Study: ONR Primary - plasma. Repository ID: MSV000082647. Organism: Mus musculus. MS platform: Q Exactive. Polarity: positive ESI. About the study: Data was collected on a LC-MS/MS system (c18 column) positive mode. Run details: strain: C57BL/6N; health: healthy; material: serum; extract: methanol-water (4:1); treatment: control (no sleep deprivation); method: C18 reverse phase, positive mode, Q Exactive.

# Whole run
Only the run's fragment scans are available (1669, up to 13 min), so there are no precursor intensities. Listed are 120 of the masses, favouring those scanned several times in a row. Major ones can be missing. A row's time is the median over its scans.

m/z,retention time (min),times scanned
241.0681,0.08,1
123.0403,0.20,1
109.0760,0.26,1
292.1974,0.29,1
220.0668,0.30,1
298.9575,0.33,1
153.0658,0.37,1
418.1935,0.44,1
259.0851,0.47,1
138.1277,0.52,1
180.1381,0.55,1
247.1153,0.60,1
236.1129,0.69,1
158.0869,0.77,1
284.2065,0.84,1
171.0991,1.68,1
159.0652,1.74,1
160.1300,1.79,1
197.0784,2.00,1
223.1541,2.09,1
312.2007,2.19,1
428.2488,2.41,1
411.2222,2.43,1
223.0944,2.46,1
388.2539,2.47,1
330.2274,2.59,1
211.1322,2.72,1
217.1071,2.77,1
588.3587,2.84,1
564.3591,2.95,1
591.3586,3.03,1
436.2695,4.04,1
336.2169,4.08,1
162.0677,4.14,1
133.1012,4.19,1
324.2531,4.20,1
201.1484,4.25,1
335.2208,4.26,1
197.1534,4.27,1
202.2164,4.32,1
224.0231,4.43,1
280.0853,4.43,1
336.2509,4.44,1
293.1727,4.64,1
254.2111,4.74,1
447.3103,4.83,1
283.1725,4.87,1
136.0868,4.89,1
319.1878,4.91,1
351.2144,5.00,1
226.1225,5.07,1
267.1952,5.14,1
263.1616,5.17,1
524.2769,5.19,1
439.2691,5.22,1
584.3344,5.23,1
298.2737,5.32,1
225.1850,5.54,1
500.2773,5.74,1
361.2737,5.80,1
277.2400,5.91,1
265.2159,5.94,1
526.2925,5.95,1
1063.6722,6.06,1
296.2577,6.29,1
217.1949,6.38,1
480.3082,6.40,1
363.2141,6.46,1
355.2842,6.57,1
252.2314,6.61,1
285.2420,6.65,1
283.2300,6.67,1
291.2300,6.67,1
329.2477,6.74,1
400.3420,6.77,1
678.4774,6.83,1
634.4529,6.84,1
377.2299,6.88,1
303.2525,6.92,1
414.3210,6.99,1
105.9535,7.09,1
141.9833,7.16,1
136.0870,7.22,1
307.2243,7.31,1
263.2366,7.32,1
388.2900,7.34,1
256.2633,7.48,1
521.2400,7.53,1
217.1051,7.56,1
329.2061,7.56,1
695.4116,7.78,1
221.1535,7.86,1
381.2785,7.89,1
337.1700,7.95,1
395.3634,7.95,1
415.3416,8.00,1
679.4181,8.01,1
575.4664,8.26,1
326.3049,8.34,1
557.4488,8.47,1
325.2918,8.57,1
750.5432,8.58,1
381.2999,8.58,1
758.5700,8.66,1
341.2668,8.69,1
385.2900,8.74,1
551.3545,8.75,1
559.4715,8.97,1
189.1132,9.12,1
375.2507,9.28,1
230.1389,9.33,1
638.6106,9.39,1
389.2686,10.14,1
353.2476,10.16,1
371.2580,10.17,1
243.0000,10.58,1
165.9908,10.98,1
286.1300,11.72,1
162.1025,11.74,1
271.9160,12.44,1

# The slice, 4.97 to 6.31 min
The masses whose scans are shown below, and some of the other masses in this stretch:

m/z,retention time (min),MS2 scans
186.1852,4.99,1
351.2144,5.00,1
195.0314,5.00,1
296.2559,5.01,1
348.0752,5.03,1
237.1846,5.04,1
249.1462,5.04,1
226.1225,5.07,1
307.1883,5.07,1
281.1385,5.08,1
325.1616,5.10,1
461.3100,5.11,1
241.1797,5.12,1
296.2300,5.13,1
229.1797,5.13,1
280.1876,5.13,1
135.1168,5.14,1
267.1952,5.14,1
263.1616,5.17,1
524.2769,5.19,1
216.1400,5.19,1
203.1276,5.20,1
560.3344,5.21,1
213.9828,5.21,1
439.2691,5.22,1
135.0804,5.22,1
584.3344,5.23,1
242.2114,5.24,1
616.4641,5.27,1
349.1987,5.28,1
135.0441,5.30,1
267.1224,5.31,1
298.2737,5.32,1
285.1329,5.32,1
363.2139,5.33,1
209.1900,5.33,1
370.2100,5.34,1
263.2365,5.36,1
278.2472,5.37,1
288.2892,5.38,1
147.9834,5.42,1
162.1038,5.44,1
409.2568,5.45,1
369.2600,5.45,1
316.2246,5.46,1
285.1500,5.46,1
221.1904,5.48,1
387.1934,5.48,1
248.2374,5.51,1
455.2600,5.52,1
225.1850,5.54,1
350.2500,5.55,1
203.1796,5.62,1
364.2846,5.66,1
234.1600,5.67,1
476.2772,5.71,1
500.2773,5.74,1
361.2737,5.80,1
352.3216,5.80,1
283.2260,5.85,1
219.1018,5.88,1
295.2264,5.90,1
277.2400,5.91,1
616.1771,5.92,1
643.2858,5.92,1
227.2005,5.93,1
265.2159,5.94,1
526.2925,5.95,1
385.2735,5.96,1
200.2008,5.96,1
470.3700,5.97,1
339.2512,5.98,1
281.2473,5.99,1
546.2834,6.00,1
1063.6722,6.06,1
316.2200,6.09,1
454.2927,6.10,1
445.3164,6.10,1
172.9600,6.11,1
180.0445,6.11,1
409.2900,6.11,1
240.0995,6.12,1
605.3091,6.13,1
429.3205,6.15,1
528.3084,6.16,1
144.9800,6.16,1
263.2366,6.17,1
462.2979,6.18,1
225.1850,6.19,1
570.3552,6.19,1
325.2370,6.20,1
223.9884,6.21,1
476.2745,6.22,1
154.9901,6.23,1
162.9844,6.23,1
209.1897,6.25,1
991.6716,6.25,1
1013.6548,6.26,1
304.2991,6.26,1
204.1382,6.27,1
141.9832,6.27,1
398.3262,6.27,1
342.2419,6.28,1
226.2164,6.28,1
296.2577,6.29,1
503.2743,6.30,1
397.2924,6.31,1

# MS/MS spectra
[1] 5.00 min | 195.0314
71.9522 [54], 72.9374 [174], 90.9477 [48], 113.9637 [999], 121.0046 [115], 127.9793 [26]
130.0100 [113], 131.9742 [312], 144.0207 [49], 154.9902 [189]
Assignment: Reads as inorganic or metal-containing ion.

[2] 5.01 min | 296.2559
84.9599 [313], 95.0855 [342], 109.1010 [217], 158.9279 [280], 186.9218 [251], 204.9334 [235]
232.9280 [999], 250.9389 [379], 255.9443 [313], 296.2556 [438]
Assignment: The ion is C16H35NNaO2+. This ion alone may not settle the call. Much of the strong signal is not assigned to this ion.

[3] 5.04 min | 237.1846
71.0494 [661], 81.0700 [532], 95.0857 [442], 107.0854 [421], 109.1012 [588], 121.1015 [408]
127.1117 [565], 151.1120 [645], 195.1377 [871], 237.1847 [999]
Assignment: Peaks explained: 195.1377 C12H19O2+, 71.0494 C4H7O+. Ion C15H25O2+, likely [M+H]+ of C15H24O2; structure open.

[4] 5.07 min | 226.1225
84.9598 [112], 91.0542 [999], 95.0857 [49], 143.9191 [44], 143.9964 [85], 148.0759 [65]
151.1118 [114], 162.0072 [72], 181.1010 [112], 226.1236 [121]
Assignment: Assigned product ions: 181.1010 C14H13+, 91.0542 C7H7+. The ion is C15H16NO+.

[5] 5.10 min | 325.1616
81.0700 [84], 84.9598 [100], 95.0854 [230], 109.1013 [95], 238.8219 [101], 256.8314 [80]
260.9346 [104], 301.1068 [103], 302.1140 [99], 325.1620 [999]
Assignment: Tentative composition C15H26NaO6+. The call may need more than this one scan.

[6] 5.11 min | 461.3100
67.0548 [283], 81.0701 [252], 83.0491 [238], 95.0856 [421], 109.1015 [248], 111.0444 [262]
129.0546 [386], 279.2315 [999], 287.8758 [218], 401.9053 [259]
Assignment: Peaks explained: 279.2315 C18H31O2+, 95.0856 C7H11+. Tentative composition C24H45O8+.

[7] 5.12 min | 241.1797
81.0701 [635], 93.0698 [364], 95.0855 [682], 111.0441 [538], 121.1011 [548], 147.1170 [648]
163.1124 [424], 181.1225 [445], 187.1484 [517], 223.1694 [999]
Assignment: Peaks explained: 223.1694 C14H23O2+, 95.0855 C7H11+. The ion is C14H25O3+.

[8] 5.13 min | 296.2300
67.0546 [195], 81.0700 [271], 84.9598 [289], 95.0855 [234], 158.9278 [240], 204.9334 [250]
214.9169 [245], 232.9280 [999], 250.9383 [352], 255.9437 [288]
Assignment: The ion is C18H31O3+. What was isolated is the M+1 isotope of that ion.

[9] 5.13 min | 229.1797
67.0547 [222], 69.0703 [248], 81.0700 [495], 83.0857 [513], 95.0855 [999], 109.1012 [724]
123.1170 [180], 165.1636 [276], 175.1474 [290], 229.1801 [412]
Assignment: Assigned ions: 109.1012 C8H13+, 95.0855 C7H11+, 83.0857 C6H11+, 81.0700 C6H9+. Ion C13H25O3+, likely [M+H]+ of C13H24O3; structure open. Class: Fatty Acyls.
Candidates for C13H24O3 [M+H]+, with the chance of each: 15% 12-keto tridecanoic acid, CC(=O)CCCCCCCCCCC(=O)O; 85% other

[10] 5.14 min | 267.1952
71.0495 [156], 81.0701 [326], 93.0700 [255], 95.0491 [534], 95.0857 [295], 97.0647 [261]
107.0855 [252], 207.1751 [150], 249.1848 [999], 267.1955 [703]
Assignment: Assigned ions: 249.1848 C16H25O2+, 95.0491 C6H7O+, 81.0701 C6H9+. The ion is C16H27O3+.

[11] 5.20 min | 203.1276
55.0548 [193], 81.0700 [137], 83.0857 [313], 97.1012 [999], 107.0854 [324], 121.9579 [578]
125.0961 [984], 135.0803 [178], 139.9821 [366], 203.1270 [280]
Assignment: Ion C10H19O4+, likely [M+H]+ of C10H18O4; structure open.
Candidates for C10H18O4 [M+H]+, with the chance of each: 46% COC(=O)CCCCCCCC(=O)O; 21% Sebacic acid, O=C(O)CCCCCCCCC(=O)O; 33% other

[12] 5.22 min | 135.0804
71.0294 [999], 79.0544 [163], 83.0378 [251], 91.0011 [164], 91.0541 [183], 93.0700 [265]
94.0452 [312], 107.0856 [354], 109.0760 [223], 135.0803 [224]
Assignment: Neutral losses: CO to 107.0856, C2H2O to 93.0700. The ion is C9H11O+.

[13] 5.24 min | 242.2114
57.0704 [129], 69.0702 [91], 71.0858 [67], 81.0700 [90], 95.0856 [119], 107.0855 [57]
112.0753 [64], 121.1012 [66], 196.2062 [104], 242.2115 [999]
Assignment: Assigned ions: 196.2062 C13H26N+, 95.0856 C7H11+, 57.0704 C4H9+. The ion is C14H28NO2+.

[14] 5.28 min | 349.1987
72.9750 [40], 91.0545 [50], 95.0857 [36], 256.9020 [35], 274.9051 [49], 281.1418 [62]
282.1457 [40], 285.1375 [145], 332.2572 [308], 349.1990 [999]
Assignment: Small ions: 95.0857 C7H11+, 91.0545 C7H7+. Possible markers: 91.0545 (benzyl or tropylium). Formula: undetermined. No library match.

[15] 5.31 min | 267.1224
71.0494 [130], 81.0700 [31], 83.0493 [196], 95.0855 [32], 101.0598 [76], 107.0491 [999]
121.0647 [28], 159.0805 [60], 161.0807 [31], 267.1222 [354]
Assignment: Assigned product ions: 107.0491 C7H7O+, 83.0493 C5H7O+. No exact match. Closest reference: Phomopsolid B, CC=C(C)C(=O)OC1C=CC(=O)OC1C=CC(O)C(C)O ([M+H-H2O]+ 279.1227), shifted by -12.0000 (-C). That gives C14H19O5+. The scaffold is a hypothesis.

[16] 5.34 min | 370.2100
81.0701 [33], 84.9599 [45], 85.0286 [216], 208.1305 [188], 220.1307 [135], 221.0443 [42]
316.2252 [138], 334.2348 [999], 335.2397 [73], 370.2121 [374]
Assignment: Tentative composition C18H34ClNNaO3+.

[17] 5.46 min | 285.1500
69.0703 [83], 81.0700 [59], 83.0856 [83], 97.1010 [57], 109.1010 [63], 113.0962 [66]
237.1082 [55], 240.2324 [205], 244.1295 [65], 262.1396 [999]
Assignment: Small ions: 113.0962 C7H13O+, 109.1010 C8H13+, 83.0856 C6H11+, 81.0700 C6H9+, 69.0703 C5H9+. Formula: undetermined. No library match.

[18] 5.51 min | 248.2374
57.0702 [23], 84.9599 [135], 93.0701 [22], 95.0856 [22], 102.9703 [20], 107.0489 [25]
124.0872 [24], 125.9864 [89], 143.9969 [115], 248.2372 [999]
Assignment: Tentative composition C17H30N+. This ion alone may not settle the call.

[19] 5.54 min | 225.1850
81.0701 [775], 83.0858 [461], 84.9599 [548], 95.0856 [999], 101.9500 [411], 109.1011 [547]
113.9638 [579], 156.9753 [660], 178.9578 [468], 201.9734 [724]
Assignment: The ion is C14H25O2+. This ion alone may not settle the call. Much of the strong signal is not assigned to this ion.

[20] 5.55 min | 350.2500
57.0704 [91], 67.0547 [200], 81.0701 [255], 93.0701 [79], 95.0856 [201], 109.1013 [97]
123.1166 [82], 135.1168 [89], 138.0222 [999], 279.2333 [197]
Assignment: Small ions: 109.1013 C8H13+, 95.0856 C7H11+, 81.0701 C6H9+, 67.0547 C5H7+, 57.0704 C4H9+. Formula: undetermined. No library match.

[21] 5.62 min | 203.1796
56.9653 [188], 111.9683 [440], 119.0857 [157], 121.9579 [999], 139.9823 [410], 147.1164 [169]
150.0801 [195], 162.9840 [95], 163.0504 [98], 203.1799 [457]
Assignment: Neutral losses: C4H8 to 147.1164. Peaks explained: 147.1164 C11H15+, 119.0857 C9H11+. The ion is C15H23+. Much of the strong signal is not assigned to this ion.

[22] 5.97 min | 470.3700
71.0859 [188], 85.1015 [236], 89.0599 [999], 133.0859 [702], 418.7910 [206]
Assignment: Tentatively CCCCCCCCCOCCOCCOCCOCCOCCOCCOCCO or a related isomer (C23H48O8, [M+NH4]+). Class: Organooxygen compounds. A better scan would help confirm this.
Candidates for C23H48O8 [M+NH4]+, with the chance of each: 34% CCCCCCCCCOCCOCCOCCOCCOCCOCCOCCO; 3% CCC(C)CCCCCOCCOCCOCCOCCOCCOCCOCCO (in silico); 63% other

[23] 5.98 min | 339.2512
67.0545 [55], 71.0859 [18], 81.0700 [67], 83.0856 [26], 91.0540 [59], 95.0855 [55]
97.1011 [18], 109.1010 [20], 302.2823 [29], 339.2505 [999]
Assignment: Small ions: 95.0855 C7H11+, 91.0540 C7H7+, 83.0856 C6H11+, 81.0700 C6H9+, 67.0545 C5H7+. Possible markers: 91.0540 (benzyl or tropylium). Formula: undetermined. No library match.

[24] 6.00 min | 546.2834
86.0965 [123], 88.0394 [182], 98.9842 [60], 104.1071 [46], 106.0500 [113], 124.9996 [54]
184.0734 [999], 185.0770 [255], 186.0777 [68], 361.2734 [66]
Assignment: Peaks explained: 184.0734 C5H15NO4P+, 88.0394 C3H6NO2+, 86.0965 C5H12N+. A weak lead: LPS 20:4, C26H44NO9P, [M+H]+.

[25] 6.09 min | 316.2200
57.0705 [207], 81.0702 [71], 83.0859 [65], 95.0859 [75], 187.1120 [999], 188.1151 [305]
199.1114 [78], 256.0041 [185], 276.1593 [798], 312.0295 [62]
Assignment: Small ions: 95.0859 C7H11+, 83.0859 C6H11+, 81.0702 C6H9+, 57.0705 C4H9+. Formula: undetermined. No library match.

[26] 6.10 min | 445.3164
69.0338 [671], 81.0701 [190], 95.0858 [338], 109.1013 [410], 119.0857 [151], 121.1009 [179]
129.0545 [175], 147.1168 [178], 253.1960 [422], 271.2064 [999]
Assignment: Tentative composition C24H45O7+. A better scan would help confirm this.
Candidates for C24H44O7 [M+H]+, with the chance of each: 6% CCCCCCC(O)CC=CCCCCCCCC(=O)OC(CO)C1OCC(O)C1O; 94% other

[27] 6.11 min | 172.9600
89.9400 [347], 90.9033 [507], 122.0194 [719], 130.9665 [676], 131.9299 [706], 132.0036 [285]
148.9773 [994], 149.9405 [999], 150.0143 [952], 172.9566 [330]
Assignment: Reads as inorganic or metal-containing ion.

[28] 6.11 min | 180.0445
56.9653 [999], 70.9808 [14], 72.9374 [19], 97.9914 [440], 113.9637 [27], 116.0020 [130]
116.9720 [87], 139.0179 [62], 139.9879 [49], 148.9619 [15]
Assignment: Reads as calcium adduct ion (CaC6H10N3O+).

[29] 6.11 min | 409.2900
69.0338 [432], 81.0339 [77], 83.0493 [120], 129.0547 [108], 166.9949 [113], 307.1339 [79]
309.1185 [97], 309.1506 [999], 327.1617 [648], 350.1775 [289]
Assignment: Small ions: 129.0547 C6H9O3+, 83.0493 C5H7O+, 81.0339 C5H5O+, 69.0338 C4H5O+. Formula: undetermined. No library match.

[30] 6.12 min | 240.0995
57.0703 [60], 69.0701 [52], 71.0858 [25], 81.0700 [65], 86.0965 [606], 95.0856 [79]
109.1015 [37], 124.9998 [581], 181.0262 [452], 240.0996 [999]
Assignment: Neutral losses: C3H9N to 181.0262. Fragments: 181.0262 C5H10O5P+, 124.9998 C2H6O4P+, 95.0856 C7H11+, 86.0965 C5H12N+, 81.0700 C6H9+, 57.0703 C4H9+. The ion is C8H19NO5P+. Class: Organic phosphoric acids and derivatives.

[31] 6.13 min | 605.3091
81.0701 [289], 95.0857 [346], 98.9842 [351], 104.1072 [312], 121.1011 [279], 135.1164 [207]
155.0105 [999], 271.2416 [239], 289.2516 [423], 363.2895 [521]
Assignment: Assigned ions: 363.2895 C23H39O3+, 289.2516 C20H33O+, 155.0105 C3H8O5P+. Tentative composition C29H50O11P+.

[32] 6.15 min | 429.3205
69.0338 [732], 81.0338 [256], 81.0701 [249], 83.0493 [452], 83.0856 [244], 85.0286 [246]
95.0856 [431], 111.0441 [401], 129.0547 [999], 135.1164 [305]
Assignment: Assigned ions: 135.1164 C10H15+, 129.0547 C6H9O3+, 111.0441 C6H7O2+, 95.0856 C7H11+, 83.0493 C5H7O+, 69.0338 C4H5O+. Tentatively Sorbitan monooleate, CCCCCCCCC=CCCCCCCCC(=O)OCC(O)C1OCC(O)C1O or a related isomer (C24H44O6, [M+H]+). Class: Fatty Acyls.
Candidates for C24H44O6 [M+H]+, with the chance of each: 38% Sorbitan monooleate, CCCCCCCCC=CCCCCCCCC(=O)OCC(O)C1OCC(O)C1O; 5% CCCCCCCCC=CCCCCCCCC(=O)OC(CO)C1OCC(O)C1O; 57% other

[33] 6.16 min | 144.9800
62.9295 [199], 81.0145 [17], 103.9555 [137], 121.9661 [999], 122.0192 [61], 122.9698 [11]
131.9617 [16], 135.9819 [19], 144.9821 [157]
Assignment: Reads as inorganic or metal-containing ion. A better scan would help confirm this.

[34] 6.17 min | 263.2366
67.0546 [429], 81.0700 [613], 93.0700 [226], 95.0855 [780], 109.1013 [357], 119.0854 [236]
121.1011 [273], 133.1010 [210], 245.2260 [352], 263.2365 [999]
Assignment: Neutral losses: H2O to 245.2260. Peaks explained: 109.1013 C8H13+, 95.0855 C7H11+, 81.0700 C6H9+, 67.0546 C5H7+. The ion is C18H31O+. Class: Fatty Acyls.

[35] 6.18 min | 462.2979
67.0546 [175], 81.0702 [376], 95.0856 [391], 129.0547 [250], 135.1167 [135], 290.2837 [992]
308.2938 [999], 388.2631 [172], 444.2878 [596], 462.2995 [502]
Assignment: Neutral losses: H2O to 444.2878. Fragment formulas: 308.2938 C20H38NO+, 290.2837 C20H36N+. Likely the lipid LPE O-18:3 (C23H44NO6P, [M+H]+).

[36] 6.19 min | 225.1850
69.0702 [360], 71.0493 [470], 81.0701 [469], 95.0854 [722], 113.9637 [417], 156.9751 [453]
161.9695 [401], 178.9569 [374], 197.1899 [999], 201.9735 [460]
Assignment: Neutral losses: CO to 197.1899. Assigned product ions: 197.1899 C13H25O+, 95.0854 C7H11+, 81.0701 C6H9+, 71.0493 C4H7O+, 69.0702 C5H9+. The ion is C14H25O2+. Much of the strong signal is not assigned to this ion.

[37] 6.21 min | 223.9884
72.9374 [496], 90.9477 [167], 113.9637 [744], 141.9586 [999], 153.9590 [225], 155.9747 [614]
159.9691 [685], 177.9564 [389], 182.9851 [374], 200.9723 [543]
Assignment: Reads as inorganic or metal-containing ion.

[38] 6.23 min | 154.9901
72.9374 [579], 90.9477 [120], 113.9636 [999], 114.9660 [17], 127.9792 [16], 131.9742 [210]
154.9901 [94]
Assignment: Reads as inorganic or metal-containing ion.

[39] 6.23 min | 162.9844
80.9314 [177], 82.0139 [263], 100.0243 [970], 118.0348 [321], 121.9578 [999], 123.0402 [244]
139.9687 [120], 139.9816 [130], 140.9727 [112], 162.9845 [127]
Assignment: Formula: undetermined. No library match.

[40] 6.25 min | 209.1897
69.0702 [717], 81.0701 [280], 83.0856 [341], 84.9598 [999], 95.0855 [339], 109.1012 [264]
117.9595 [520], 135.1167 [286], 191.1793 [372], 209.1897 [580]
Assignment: Neutral losses: H2O to 191.1793. Fragments: 191.1793 C14H23+, 135.1167 C10H15+, 95.0855 C7H11+, 83.0856 C6H11+, 81.0701 C6H9+, 69.0702 C5H9+. The ion is C14H25O+.

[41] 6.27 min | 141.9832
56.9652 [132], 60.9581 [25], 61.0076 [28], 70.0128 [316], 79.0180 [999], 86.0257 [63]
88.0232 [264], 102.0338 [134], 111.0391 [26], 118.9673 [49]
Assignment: Small ions: 79.0180 C5H3O+. Formula: undetermined. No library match.

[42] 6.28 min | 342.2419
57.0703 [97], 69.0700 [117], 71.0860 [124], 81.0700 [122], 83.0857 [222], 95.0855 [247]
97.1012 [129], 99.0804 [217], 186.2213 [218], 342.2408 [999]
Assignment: Tentative composition C22H32NO2+.

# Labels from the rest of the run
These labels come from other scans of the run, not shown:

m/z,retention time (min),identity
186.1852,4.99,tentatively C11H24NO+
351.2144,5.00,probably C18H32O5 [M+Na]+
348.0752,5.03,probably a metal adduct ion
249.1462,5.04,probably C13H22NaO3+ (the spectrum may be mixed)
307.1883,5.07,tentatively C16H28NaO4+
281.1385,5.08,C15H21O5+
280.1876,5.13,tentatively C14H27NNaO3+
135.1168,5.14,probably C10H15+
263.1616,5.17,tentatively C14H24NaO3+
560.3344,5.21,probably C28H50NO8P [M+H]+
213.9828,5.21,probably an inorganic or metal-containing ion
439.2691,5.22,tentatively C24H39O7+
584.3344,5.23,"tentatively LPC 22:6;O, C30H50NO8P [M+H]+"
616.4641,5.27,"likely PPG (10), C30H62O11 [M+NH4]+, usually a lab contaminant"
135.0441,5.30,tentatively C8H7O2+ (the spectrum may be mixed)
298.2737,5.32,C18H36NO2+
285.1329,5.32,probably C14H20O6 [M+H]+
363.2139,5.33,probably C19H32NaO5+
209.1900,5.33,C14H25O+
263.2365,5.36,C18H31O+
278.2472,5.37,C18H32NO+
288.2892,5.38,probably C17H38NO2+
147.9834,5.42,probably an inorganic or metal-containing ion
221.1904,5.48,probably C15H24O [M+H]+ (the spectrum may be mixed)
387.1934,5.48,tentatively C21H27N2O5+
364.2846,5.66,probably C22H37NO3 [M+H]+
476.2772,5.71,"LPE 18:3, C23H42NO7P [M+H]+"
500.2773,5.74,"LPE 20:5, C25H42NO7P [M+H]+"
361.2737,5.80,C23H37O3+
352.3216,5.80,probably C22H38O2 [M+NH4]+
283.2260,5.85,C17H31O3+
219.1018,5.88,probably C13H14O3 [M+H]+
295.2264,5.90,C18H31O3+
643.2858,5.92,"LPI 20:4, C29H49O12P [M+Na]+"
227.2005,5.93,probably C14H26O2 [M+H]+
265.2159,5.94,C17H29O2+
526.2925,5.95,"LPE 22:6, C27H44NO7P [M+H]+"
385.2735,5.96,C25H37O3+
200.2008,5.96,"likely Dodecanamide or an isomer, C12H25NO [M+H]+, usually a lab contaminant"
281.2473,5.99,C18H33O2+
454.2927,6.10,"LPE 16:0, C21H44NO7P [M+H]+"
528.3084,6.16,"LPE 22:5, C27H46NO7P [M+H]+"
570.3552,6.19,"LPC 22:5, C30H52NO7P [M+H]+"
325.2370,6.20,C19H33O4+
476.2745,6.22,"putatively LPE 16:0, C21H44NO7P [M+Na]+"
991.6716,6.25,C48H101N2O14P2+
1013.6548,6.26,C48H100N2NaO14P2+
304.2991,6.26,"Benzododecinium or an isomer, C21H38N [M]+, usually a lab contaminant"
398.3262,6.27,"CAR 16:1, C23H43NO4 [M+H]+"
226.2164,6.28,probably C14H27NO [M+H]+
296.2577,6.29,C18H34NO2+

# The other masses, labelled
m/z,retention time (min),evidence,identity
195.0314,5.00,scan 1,probably an inorganic or metal-containing ion
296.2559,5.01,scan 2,probably C16H35NNaO2+ (the spectrum may be mixed)
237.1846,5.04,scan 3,probably C15H24O2 [M+H]+
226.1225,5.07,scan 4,C15H16NO+
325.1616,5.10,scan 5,tentatively C15H26NaO6+
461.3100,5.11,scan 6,tentatively C24H45O8+
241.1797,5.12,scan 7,C14H25O3+
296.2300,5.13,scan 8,perhaps an isotope peak of C18H31O3+
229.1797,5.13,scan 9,probably C13H24O3 [M+H]+
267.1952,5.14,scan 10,C16H27O3+
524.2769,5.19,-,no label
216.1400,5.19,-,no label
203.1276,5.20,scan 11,probably C10H18O4 [M+H]+
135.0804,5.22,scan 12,probably C9H11O+
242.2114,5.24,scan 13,C14H28NO2+
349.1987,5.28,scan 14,no label
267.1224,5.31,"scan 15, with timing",probably [M+H-H2O]+ of the molecule that gives 285.1329 (C14H20O6)
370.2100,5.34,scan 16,tentatively C18H34ClNNaO3+
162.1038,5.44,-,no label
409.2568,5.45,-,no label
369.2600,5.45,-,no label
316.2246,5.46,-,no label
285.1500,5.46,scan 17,no label
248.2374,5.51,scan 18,tentatively C17H30N+
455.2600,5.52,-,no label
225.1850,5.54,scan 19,probably C14H25O2+ (the spectrum may be mixed)
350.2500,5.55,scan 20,no label
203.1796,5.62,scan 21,probably C15H23+ (the spectrum may be mixed)
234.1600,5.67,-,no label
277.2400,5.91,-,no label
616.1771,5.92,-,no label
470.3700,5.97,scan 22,"tentatively CCCCCCCCCOCCOCCOCCOCCOCCOCCOCCO or an isomer, C23H48O8 [M+NH4]+, usually a lab contaminant"
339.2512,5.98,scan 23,no label
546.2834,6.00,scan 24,"tentatively LPS 20:4, C26H44NO9P [M+H]+"
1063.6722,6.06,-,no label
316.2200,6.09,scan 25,no label
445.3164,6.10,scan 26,tentatively C24H45O7+
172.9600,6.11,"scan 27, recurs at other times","probably an inorganic or metal-containing ion (perhaps background, or a peak's tail)"
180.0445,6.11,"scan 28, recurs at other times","probably a calcium adduct ion (perhaps background, or a peak's tail)"
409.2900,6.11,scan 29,no label
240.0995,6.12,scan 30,C8H19NO5P+
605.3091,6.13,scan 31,tentatively C29H50O11P+
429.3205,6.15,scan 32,"tentatively Sorbitan monooleate or an isomer, C24H44O6 [M+H]+, usually a lab contaminant"
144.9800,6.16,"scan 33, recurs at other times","probably an inorganic or metal-containing ion (perhaps background, or a peak's tail)"
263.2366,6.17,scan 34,C18H31O+
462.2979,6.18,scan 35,"likely LPE O-18:3, C23H44NO6P [M+H]+"
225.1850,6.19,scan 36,probably C14H25O2+ (the spectrum may be mixed)
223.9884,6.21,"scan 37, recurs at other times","probably an inorganic or metal-containing ion (perhaps background, or a peak's tail)"
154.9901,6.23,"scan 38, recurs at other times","probably an inorganic or metal-containing ion (perhaps background, or a peak's tail)"
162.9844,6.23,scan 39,no label
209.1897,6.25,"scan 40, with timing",probably [M+H-NH3]+ of the molecule that gives 226.2164 (C14H27NO)
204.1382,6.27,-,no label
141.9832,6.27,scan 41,no label
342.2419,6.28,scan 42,tentatively C22H32NO2+
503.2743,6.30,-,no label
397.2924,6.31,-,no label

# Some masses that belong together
- At 5.32 min, 2 masses probably come from one molecule, C14H20O6: 285.1329 [M+H]+ and 267.1224 [M+H-H2O]+.
- At 6.28 min, 2 masses probably come from one molecule, C14H27NO: 226.2164 [M+H]+ and 209.1897 [M+H-NH3]+.